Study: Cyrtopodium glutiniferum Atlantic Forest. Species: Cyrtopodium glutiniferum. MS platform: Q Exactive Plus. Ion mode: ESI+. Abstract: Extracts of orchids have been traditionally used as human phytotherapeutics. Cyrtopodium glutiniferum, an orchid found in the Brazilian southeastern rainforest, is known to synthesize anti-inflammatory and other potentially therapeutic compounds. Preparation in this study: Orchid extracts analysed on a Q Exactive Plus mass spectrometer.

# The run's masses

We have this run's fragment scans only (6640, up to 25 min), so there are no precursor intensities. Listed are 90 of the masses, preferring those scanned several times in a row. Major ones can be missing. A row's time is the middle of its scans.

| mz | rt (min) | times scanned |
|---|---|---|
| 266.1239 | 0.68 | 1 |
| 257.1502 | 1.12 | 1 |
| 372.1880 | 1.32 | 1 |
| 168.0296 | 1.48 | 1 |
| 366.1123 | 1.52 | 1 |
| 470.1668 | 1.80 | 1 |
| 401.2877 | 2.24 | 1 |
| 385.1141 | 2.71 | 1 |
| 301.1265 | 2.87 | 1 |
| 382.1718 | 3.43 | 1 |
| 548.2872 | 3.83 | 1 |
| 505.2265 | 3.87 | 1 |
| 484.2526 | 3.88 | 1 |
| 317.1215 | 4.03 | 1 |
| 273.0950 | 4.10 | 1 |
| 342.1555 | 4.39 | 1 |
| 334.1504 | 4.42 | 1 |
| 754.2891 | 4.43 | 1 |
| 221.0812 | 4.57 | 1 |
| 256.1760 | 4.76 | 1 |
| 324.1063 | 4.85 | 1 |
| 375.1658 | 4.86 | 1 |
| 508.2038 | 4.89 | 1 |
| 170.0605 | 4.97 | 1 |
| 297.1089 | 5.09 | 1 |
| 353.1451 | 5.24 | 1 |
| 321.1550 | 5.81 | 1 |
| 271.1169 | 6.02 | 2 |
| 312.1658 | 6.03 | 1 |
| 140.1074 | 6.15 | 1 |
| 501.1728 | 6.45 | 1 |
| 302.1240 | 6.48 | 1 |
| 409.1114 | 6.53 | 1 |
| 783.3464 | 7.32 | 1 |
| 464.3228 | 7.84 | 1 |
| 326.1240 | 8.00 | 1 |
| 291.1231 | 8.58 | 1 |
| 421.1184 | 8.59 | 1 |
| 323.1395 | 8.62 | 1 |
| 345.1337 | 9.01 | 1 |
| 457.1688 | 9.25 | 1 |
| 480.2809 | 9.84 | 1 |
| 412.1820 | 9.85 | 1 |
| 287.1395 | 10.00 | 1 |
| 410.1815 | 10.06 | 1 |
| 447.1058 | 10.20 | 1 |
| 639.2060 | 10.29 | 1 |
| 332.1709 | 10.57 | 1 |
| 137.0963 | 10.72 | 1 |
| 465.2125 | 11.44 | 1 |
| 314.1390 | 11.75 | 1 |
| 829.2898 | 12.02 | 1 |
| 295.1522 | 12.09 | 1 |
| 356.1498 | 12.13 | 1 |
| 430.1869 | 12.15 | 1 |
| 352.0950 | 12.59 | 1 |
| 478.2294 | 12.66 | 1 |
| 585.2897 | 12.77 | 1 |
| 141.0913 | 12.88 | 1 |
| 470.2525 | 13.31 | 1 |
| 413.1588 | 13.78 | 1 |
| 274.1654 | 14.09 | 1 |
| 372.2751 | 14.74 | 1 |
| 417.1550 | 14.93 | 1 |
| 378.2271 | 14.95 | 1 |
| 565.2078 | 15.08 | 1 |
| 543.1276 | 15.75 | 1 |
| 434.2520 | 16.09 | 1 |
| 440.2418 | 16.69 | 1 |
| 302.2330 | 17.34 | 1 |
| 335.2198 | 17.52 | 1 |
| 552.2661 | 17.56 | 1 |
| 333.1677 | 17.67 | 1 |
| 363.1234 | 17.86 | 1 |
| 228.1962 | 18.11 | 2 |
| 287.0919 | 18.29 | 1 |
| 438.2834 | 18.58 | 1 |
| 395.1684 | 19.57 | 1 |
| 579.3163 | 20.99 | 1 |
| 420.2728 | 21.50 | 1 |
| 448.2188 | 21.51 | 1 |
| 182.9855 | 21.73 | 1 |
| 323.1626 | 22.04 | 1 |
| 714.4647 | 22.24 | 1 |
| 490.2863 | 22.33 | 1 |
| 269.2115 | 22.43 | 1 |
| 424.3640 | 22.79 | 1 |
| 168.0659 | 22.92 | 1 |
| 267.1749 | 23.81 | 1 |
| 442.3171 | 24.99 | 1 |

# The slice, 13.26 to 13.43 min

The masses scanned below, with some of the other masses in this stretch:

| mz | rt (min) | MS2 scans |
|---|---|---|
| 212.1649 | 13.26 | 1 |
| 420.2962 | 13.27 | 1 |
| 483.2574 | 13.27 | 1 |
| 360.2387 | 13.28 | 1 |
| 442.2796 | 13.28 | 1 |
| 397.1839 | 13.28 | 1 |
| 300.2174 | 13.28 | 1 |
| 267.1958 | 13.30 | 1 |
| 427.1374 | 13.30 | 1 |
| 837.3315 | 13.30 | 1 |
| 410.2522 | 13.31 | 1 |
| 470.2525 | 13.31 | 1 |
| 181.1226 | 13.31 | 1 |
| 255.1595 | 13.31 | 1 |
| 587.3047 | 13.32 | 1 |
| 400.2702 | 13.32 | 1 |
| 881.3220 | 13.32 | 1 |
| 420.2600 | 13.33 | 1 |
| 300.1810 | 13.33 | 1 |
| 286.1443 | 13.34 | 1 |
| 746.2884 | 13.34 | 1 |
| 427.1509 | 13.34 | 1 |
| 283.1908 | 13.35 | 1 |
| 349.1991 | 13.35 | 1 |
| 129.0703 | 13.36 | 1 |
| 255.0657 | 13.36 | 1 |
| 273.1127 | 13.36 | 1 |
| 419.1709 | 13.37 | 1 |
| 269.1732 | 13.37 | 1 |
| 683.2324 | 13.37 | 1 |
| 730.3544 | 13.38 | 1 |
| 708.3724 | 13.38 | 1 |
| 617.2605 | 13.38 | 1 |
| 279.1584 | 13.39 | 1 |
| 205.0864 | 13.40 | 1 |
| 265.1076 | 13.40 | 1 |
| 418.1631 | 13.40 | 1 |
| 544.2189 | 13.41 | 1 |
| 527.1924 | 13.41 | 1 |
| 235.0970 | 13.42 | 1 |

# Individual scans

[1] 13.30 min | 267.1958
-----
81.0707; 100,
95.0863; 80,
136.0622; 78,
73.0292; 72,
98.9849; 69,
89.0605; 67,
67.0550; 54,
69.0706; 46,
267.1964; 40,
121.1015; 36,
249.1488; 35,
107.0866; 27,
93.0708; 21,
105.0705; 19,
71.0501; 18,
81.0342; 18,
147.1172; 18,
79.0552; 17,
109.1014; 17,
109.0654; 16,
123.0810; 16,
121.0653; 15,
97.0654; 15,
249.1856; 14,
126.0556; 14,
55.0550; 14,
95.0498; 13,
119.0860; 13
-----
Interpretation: C16H27O3+; most likely C16H26O3 as [M+H]+. No structure assigned. Confidence 0.80.
Fragment ions:
55.0550 C4H7+
67.0550 C5H7+
69.0706 C5H9+
71.0501 C4H7O+
73.0292 C3H5O2+
79.0552 C6H7+
81.0342 C5H5O+
81.0707 C6H9+
93.0708 C7H9+
95.0498 C6H7O+
95.0863 C7H11+
97.0654 C6H9O+
105.0705 C8H9+
107.0866 C8H11+
109.0654 C7H9O+
109.1014 C8H13+
119.0860 C9H11+
121.0653 C8H9O+
121.1015 C9H13+
123.0810 C8H11O+
147.1172 C11H15+
249.1856 C16H25O2+ (H2O lost)
267.1964 C16H27O3+ (precursor)

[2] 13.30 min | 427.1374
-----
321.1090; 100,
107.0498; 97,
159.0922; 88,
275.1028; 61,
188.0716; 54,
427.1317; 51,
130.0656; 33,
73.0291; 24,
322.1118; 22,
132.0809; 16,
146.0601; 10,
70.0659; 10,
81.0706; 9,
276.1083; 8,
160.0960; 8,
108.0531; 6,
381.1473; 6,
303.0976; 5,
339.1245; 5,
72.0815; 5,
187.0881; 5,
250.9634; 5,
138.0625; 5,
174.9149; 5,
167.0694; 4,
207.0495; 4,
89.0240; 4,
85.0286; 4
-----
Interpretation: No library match. No confident formula. Low-mass fragments fit 159.0922 C10H11N2+, 130.0656 C9H8N+, 107.0498 C7H7O+, 81.0706 C6H9+, 73.0291 C3H5O2+, 70.0659 C4H8N+. Possible markers: 159.0922 (tryptophan immonium), 130.0656 (indole methylene).

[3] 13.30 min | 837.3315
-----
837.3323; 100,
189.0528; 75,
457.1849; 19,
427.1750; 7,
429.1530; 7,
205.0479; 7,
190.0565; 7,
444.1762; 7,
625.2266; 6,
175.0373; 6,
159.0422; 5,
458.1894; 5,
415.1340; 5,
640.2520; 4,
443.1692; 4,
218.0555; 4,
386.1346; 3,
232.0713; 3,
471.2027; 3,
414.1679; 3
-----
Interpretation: C42H54NaO16+; most likely C42H54O16 as [M+Na]+. No structure assigned. Confidence 0.82.
Fragment ions:
159.0422 C8H8NaO2+
175.0373 C8H8NaO3+
189.0528 C9H10NaO3+
205.0479 C9H10NaO4+
415.1340 C29H19O3+
427.1750 C22H28NaO7+
429.1530 C21H26NaO8+
443.1692 C22H28NaO8+
457.1849 C23H30NaO8+
837.3323 C42H54NaO16+ (precursor)

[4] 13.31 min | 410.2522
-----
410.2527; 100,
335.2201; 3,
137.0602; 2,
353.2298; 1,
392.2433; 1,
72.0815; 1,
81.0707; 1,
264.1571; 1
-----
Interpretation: C20H37NNaO6+; most likely C20H37NO6 as [M+Na]+. No structure assigned. Confidence 0.96.
Fragment ions:
72.0815 C4H10N+
81.0707 C6H9+
137.0602 C8H9O2+
335.2201 C18H32NaO4+ (C2H5NO2 lost)
392.2433 C20H35NNaO5+ (H2O lost)
410.2527 C20H37NNaO6+ (precursor)

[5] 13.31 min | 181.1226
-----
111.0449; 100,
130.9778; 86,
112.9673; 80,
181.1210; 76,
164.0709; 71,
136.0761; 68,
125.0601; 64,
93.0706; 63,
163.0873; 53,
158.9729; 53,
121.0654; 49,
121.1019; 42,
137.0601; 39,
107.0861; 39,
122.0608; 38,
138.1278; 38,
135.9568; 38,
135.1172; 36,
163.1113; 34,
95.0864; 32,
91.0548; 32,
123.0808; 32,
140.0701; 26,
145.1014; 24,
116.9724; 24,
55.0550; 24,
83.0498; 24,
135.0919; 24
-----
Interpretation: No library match. No confident formula. Losses from the precursor: 2 H2O to 145.1014, CH2O2 to 135.1172, C4H8 to 125.0601, C2H4O2 to 121.1019. Low-mass fragments fit 136.0761 C8H10NO+, 135.1172 C10H15+, 135.0919 C8H11N2+, 125.0601 C7H9O2+, 123.0808 C8H11O+, 122.0608 C7H8NO+, 121.1019 C9H13+, 121.0654 C8H9O+, 111.0449 C6H7O2+, 107.0861 C8H11+, 95.0864 C7H11+, 93.0706 C7H9+, 91.0548 C7H7+, 83.0498 C5H7O+, 55.0550 C4H7+. Possible markers: 136.0761 (tyrosine immonium), 91.0548 (benzyl or tropylium).

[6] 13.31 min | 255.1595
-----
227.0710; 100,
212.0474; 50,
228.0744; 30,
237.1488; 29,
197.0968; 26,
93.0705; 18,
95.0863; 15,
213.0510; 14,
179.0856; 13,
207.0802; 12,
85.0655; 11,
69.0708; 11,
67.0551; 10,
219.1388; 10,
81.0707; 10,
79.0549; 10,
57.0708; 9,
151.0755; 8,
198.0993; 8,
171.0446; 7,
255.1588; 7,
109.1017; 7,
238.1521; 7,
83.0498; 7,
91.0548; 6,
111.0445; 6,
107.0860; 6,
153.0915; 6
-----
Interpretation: C14H23O4+; most likely C14H22O4 as [M+H]+. No structure assigned.

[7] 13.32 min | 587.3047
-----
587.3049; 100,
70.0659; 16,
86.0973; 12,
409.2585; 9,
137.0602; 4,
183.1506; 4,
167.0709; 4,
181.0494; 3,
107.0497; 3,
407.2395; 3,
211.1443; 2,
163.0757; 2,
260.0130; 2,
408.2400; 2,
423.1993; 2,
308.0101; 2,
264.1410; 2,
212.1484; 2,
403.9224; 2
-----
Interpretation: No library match. No confident formula. Low-mass fragments fit 107.0497 C7H7O+, 86.0973 C5H12N+, 70.0659 C4H8N+. Possible markers: 86.0973 (leucine or isoleucine immonium), 70.0659 (proline immonium).

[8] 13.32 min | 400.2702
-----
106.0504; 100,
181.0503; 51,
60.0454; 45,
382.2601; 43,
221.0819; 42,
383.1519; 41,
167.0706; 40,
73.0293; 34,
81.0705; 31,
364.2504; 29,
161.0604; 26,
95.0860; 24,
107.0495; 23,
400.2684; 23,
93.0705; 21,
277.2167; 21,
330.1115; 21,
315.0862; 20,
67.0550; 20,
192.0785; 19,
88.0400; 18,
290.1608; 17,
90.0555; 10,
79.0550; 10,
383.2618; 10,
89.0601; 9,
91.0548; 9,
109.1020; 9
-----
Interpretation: C21H38NO6+; most likely C21H37NO6 as [M+H]+. No structure assigned. Confidence 0.82.
Fragment ions:
60.0454 C2H6NO+
67.0550 C5H7+
73.0293 C3H5O2+
79.0550 C6H7+
81.0705 C6H9+
88.0400 C3H6NO2+
90.0555 C3H8NO2+
91.0548 C7H7+
93.0705 C7H9+
95.0860 C7H11+
106.0504 C3H8NO3+
107.0495 C7H7O+
109.1020 C8H13+
161.0604 C10H9O2+
167.0706 C9H11O3+
181.0503 C9H9O4+
192.0785 C11H12O3+•
277.2167 C18H29O2+
290.1608 C13H24NO6+
364.2504 C21H34NO4+ (2 H2O lost)
382.2601 C21H36NO5+ (H2O lost)
400.2684 C21H38NO6+ (precursor)

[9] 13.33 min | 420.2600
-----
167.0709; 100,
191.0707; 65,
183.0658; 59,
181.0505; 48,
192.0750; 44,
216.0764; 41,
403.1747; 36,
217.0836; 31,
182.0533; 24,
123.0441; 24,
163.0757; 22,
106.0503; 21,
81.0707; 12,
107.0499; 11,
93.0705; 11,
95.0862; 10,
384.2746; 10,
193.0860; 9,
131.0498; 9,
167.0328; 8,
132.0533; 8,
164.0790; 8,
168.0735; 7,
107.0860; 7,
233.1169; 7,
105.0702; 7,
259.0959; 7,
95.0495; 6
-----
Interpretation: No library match. No confident formula. Low-mass fragments fit 107.0860 C8H11+, 107.0499 C7H7O+, 106.0503 C3H8NO3+, 105.0702 C8H9+, 95.0862 C7H11+, 95.0495 C6H7O+, 93.0705 C7H9+, 81.0707 C6H9+.

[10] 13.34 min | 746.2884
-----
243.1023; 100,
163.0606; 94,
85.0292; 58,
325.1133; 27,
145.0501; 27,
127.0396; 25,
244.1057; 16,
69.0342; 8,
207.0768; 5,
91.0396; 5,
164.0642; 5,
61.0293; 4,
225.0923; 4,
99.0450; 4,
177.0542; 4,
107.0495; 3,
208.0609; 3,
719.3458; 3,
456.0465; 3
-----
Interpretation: C33H48NO18+; most likely C33H44O18 as [M+NH4]+. No structure assigned. Confidence 0.99. Class: Stilbenes.
Fragment ions:
61.0293 C2H5O2+
69.0342 C4H5O+
85.0292 C4H5O2+
91.0396 C3H7O3+
127.0396 C6H7O3+
145.0501 C6H9O4+
163.0606 C6H11O5+
225.0923 C15H13O2+
243.1023 C15H15O3+

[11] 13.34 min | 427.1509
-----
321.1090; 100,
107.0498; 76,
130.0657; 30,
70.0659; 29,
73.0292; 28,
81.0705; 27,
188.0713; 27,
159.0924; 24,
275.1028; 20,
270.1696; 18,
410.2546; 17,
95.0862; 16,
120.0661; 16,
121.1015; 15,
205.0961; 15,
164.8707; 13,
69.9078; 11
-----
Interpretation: C22H23N2O7+; most likely C22H22N2O7 as [M+H]+. No structure assigned. Confidence 0.91. Class: Carboxylic acids and derivatives.
Fragment ions:
70.0659 C4H8N+
73.0292 C3H5O2+
81.0705 C6H9+
95.0862 C7H11+
107.0498 C7H7O+
120.0661 C4H10NO3+
121.1015 C9H13+
130.0657 C9H8N+
159.0924 C10H11N2+
188.0713 C11H10NO2+
321.1090 C15H17N2O6+

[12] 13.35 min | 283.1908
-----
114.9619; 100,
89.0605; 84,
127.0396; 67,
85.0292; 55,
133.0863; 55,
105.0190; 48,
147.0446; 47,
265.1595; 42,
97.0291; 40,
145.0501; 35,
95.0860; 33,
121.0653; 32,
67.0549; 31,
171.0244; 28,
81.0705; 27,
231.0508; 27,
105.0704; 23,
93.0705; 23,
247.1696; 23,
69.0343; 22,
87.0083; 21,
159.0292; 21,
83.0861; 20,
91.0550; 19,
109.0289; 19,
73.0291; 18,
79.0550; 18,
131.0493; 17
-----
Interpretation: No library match. No confident formula. Losses from the precursor: 2 H2O to 247.1696. Low-mass fragments fit 145.0501 C6H9O4+, 133.0863 C6H13O3+, 127.0396 C6H7O3+, 121.0653 C8H9O+, 109.0289 C6H5O2+, 105.0704 C8H9+, 105.0190 C3H5O4+, 97.0291 C5H5O2+, 95.0860 C7H11+, 93.0705 C7H9+, 91.0550 C7H7+, 89.0605 C4H9O2+, 87.0083 C3H3O3+, 85.0292 C4H5O2+, 83.0861 C6H11+, 81.0705 C6H9+, 79.0550 C6H7+, 73.0291 C3H5O2+, 69.0343 C4H5O+, 67.0549 C5H7+. Possible markers: 133.0863 (polyethylene glycol unit), 91.0550 (benzyl or tropylium), 89.0605 (polyethylene glycol unit).

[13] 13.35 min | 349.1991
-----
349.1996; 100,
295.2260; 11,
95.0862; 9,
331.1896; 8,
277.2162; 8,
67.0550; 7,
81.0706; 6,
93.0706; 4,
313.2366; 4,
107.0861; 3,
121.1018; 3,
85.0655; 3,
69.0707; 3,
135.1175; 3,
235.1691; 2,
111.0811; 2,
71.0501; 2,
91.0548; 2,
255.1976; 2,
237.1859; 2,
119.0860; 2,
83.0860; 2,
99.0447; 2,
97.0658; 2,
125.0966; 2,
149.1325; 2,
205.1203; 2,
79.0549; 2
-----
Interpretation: C18H30NaO5+; most likely C18H30O5 as [M+Na]+. No structure assigned. Confidence 0.91.
Fragment ions:
67.0550 C5H7+
69.0707 C5H9+
71.0501 C4H7O+
79.0549 C6H7+
81.0706 C6H9+
83.0860 C6H11+
85.0655 C5H9O+
91.0548 C7H7+
93.0706 C7H9+
95.0862 C7H11+
97.0658 C6H9O+
99.0447 C5H7O2+
107.0861 C8H11+
111.0811 C7H11O+
119.0860 C9H11+
121.1018 C9H13+
125.0966 C8H13O+
135.1175 C10H15+
149.1325 C11H17+
205.1203 C11H18NaO2+
237.1859 C15H25O2+
255.1976 C15H27O3+ (C3H3NaO2 lost)
277.2162 C16H30NaO2+ (C2O3 lost)
331.1896 C18H28NaO4+ (H2O lost)
349.1996 C18H30NaO5+ (precursor)

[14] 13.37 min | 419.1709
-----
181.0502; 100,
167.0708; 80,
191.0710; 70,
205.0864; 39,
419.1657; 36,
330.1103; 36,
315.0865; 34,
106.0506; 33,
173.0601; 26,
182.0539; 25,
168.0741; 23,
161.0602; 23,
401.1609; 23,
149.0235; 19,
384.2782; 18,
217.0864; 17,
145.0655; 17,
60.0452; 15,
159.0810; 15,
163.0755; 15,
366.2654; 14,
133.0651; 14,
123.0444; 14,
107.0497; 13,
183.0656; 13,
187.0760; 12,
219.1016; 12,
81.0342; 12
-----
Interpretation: syringaresinol, COc1cc(C2OCC3C(c4cc(OC)c(O)c(OC)c4)OCC23)cc(OC)c1O or a close isomer (C22H26O8, [M+H]+). Confidence 0.91.
Fragment ions:
81.0342 C5H5O+
107.0497 C7H7O+
123.0444 C7H7O2+
133.0651 C9H9O+
145.0655 C10H9O+
149.0235 C8H5O3+
159.0810 C11H11O+
161.0602 C10H9O2+
163.0755 C10H11O2+
167.0708 C9H11O3+
173.0601 C11H9O2+
181.0502 C9H9O4+
183.0656 C9H11O4+
187.0760 C12H11O2+
191.0710 C11H11O3+
205.0864 C12H13O3+
217.0864 C13H13O3+
401.1609 C22H25O7+ (H2O lost)
Structure candidates for C22H26O8 [M+H]+, most likely first:
0.25 syringaresinol, COc1cc(C2OCC3C(c4cc(OC)c(O)c(OC)c4)OCC23)cc(OC)c1O
0.75 none of these

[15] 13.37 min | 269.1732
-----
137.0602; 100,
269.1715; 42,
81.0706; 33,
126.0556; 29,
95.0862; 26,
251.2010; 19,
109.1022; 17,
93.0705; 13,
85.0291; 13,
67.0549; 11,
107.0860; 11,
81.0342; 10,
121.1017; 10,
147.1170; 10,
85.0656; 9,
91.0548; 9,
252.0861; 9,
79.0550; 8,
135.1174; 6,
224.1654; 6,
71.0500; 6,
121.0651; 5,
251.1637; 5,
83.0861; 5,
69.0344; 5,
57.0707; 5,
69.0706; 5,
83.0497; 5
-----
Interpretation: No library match. No confident formula. Low-mass fragments fit 121.0651 C8H9O+, 85.0656 C5H9O+, 83.0861 C6H11+, 71.0500 C4H7O+, 67.0549 C5H7+.

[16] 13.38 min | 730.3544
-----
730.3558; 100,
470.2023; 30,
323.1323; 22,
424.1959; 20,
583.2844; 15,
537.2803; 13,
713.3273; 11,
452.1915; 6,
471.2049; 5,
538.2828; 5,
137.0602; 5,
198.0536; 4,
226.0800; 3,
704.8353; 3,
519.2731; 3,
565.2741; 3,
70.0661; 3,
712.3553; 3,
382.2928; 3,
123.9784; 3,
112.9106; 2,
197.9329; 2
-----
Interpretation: The ion is best explained as C39H46F2N7O5+.
Fragment ions:
70.0661 C4H8N+
137.0602 C8H9O2+
226.0800 C10H10F2N3O+
713.3273 C39H43F2N6O5+ (NH3 lost)
730.3558 C39H46F2N7O5+ (precursor)

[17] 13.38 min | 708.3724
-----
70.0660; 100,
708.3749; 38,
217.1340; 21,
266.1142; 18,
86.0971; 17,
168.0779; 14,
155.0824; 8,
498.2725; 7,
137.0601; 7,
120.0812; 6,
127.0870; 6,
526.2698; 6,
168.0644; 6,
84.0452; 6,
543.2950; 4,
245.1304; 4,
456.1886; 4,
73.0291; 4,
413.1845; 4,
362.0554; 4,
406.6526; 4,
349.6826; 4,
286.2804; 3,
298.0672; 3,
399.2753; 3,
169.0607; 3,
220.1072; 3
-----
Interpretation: Best ion formula, uncertain: C36H50N7O8+. Confidence 0.51.
Fragment ions:
70.0660 C4H8N+
73.0291 C3H5O2+
84.0452 C4H6NO+
86.0971 C5H12N+
120.0812 C8H10N+
127.0870 C6H11N2O+
137.0601 C8H9O2+
155.0824 C7H11N2O2+
168.0779 C7H10N3O2+
217.1340 C13H17N2O+
245.1304 C14H17N2O2+
266.1142 C12H16N3O4+
498.2725 C26H36N5O5+
543.2950 C27H39N6O6+
708.3749 C36H50N7O8+ (precursor)

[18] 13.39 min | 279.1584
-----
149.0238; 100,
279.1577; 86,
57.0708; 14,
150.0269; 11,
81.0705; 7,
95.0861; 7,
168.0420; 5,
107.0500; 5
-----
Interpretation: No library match. Candidate ion formulas, none certain: C10H24N4O3P+, score 0.12. Low-mass fragments fit 149.0238 C8H5O3+, 95.0861 C7H11+, 81.0705 C6H9+. Possible markers: 149.0238 (phthalate).

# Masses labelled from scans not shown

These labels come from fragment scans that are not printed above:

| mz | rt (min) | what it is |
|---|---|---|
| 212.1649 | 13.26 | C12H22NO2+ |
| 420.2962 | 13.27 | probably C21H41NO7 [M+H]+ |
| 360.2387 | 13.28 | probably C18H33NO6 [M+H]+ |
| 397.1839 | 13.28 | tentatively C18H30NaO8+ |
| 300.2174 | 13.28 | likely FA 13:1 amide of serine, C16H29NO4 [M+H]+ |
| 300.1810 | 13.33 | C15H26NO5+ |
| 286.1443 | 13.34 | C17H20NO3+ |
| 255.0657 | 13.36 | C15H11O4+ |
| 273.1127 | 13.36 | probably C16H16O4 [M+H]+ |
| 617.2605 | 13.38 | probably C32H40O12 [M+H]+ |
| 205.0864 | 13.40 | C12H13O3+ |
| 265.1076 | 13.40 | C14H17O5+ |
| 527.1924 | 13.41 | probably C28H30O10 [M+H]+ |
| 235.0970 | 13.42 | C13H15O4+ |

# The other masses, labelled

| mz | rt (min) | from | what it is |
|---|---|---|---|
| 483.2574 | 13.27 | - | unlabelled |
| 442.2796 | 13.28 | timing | probably [M+Na]+ of the molecule that gives 420.2962 (C21H41NO7) |
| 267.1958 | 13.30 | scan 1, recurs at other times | probably C16H26O3 [M+H]+ (perhaps background, or a peak's tail) |
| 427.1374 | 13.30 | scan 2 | unlabelled |
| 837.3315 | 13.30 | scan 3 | probably C42H54O16 [M+Na]+ |
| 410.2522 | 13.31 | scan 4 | probably C20H37NO6 [M+Na]+ |
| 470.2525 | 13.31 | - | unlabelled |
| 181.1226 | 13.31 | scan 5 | unlabelled |
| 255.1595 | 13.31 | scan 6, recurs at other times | probably C14H22O4 [M+H]+ (perhaps background, or a peak's tail) |
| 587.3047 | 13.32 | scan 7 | unlabelled |
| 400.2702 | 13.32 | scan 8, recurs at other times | probably C21H37NO6 [M+H]+ (perhaps background, or a peak's tail) |
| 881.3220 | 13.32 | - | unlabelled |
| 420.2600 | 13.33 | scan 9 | unlabelled |
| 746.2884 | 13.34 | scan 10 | probably C33H44O18 [M+NH4]+ |
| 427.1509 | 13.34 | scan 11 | probably C22H22N2O7 [M+H]+ |
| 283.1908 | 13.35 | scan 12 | unlabelled |
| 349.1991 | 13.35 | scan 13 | probably C18H30O5 [M+Na]+ |
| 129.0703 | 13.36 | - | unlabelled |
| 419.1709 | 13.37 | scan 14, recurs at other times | syringaresinol or an isomer, C22H26O8 [M+H]+ (perhaps background, or a peak's tail) |
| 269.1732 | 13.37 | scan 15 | unlabelled |
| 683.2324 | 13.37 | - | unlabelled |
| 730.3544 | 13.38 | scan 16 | C39H46F2N7O5+ |
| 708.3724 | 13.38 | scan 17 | tentatively C36H50N7O8+ |
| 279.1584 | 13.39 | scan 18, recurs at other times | unlabelled (perhaps background, or a peak's tail) |
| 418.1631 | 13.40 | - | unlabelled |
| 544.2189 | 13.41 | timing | probably [M+NH4]+ of the molecule that gives 527.1924 (C28H30O10) |

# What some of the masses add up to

- At 13.27 min, 2 masses probably come from one molecule, C21H41NO7: 420.2962 [M+H]+ and 442.2796 [M+Na]+.
- At 13.41 min, 2 masses probably come from one molecule, C28H30O10: 527.1924 [M+H]+ and 544.2189 [M+NH4]+.